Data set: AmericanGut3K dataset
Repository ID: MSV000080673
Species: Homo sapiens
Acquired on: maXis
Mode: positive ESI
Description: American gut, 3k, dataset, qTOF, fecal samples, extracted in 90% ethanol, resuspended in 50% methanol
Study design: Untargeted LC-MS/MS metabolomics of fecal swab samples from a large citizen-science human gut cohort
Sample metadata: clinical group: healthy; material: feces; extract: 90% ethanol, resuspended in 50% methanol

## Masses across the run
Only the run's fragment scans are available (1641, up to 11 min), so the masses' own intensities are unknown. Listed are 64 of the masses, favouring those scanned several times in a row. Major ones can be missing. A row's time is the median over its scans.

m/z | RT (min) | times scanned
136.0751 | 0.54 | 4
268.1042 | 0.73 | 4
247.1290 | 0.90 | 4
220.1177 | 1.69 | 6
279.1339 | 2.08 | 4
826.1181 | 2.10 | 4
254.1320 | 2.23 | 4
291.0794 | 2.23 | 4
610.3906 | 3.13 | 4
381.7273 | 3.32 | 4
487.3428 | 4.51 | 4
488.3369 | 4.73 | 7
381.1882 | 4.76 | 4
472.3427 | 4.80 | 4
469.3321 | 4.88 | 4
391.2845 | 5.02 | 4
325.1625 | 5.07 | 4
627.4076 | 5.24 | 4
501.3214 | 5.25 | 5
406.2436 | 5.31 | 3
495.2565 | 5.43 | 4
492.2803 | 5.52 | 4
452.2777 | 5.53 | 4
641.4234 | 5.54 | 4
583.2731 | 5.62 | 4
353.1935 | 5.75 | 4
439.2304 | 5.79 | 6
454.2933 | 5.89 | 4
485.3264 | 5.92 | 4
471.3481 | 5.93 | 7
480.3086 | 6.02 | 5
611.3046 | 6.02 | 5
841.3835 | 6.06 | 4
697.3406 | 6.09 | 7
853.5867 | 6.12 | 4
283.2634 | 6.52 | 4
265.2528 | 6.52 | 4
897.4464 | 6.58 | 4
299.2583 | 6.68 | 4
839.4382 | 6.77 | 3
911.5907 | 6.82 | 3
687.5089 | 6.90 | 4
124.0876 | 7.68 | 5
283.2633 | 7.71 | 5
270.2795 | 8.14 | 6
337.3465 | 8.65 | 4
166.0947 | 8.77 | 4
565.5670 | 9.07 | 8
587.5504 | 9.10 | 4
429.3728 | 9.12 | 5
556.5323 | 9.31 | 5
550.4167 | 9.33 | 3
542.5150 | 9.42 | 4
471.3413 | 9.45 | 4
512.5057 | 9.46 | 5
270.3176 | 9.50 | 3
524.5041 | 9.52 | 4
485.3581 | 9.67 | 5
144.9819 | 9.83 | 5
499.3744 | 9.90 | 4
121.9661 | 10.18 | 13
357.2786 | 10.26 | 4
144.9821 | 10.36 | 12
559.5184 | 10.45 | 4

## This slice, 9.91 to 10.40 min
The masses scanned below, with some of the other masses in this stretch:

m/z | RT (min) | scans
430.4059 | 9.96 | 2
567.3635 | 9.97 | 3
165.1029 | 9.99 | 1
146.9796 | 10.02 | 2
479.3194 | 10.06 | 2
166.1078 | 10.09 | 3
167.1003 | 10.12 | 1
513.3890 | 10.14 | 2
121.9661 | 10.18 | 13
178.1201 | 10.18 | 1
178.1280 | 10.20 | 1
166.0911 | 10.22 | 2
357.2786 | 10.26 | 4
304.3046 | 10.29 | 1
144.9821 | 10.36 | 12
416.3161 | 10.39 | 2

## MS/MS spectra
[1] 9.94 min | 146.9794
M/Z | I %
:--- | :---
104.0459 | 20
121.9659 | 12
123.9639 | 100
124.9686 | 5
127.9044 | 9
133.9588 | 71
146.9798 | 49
Reads as inorganic or metal-containing ion. Confidence 0.80.

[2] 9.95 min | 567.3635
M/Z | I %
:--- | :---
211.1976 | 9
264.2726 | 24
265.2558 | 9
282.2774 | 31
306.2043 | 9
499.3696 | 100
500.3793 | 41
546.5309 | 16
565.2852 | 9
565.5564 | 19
Ion formula probably C30H51N2O8+.

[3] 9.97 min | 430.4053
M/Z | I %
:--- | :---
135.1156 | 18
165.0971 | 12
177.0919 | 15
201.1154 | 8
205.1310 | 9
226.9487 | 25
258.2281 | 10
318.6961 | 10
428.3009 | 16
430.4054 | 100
Ion formula probably C29H52NO+. A better scan would help confirm this.

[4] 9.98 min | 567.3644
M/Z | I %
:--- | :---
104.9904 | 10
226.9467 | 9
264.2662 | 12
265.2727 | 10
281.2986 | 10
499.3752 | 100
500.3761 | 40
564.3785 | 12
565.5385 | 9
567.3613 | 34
No confident match or formula.

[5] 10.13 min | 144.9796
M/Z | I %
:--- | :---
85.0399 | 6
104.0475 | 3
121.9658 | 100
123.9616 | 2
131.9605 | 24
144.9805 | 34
Reads as inorganic or metal-containing ion. Confidence 0.80.

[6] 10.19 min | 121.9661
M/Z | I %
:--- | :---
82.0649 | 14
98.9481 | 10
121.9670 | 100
Reads as inorganic or metal-containing ion. A better scan would help confirm this. Confidence 0.52.

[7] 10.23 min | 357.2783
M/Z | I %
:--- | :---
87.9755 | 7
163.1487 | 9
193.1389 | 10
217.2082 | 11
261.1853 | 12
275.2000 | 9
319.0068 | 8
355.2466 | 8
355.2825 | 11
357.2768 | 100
The ion is C24H37O2+. A better scan would help confirm this.

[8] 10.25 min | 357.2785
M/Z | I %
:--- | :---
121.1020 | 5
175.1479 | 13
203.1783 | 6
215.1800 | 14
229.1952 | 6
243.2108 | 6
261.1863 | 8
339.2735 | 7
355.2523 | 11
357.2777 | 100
The ion is C24H37O2+.

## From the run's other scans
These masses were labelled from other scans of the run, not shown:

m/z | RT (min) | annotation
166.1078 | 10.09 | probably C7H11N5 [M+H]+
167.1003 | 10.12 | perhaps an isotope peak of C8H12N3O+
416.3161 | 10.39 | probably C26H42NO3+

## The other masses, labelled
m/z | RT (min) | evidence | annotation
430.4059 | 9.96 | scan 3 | tentatively C29H52NO+
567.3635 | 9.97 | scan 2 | tentatively C30H51N2O8+
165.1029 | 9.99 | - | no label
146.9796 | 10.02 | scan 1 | probably an inorganic or metal-containing ion
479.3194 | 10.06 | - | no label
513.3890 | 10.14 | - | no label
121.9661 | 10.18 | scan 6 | probably an inorganic or metal-containing ion
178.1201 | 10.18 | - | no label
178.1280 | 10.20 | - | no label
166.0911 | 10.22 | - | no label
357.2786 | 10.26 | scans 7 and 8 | probably C24H37O2+
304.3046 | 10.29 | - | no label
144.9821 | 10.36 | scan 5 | probably an inorganic or metal-containing ion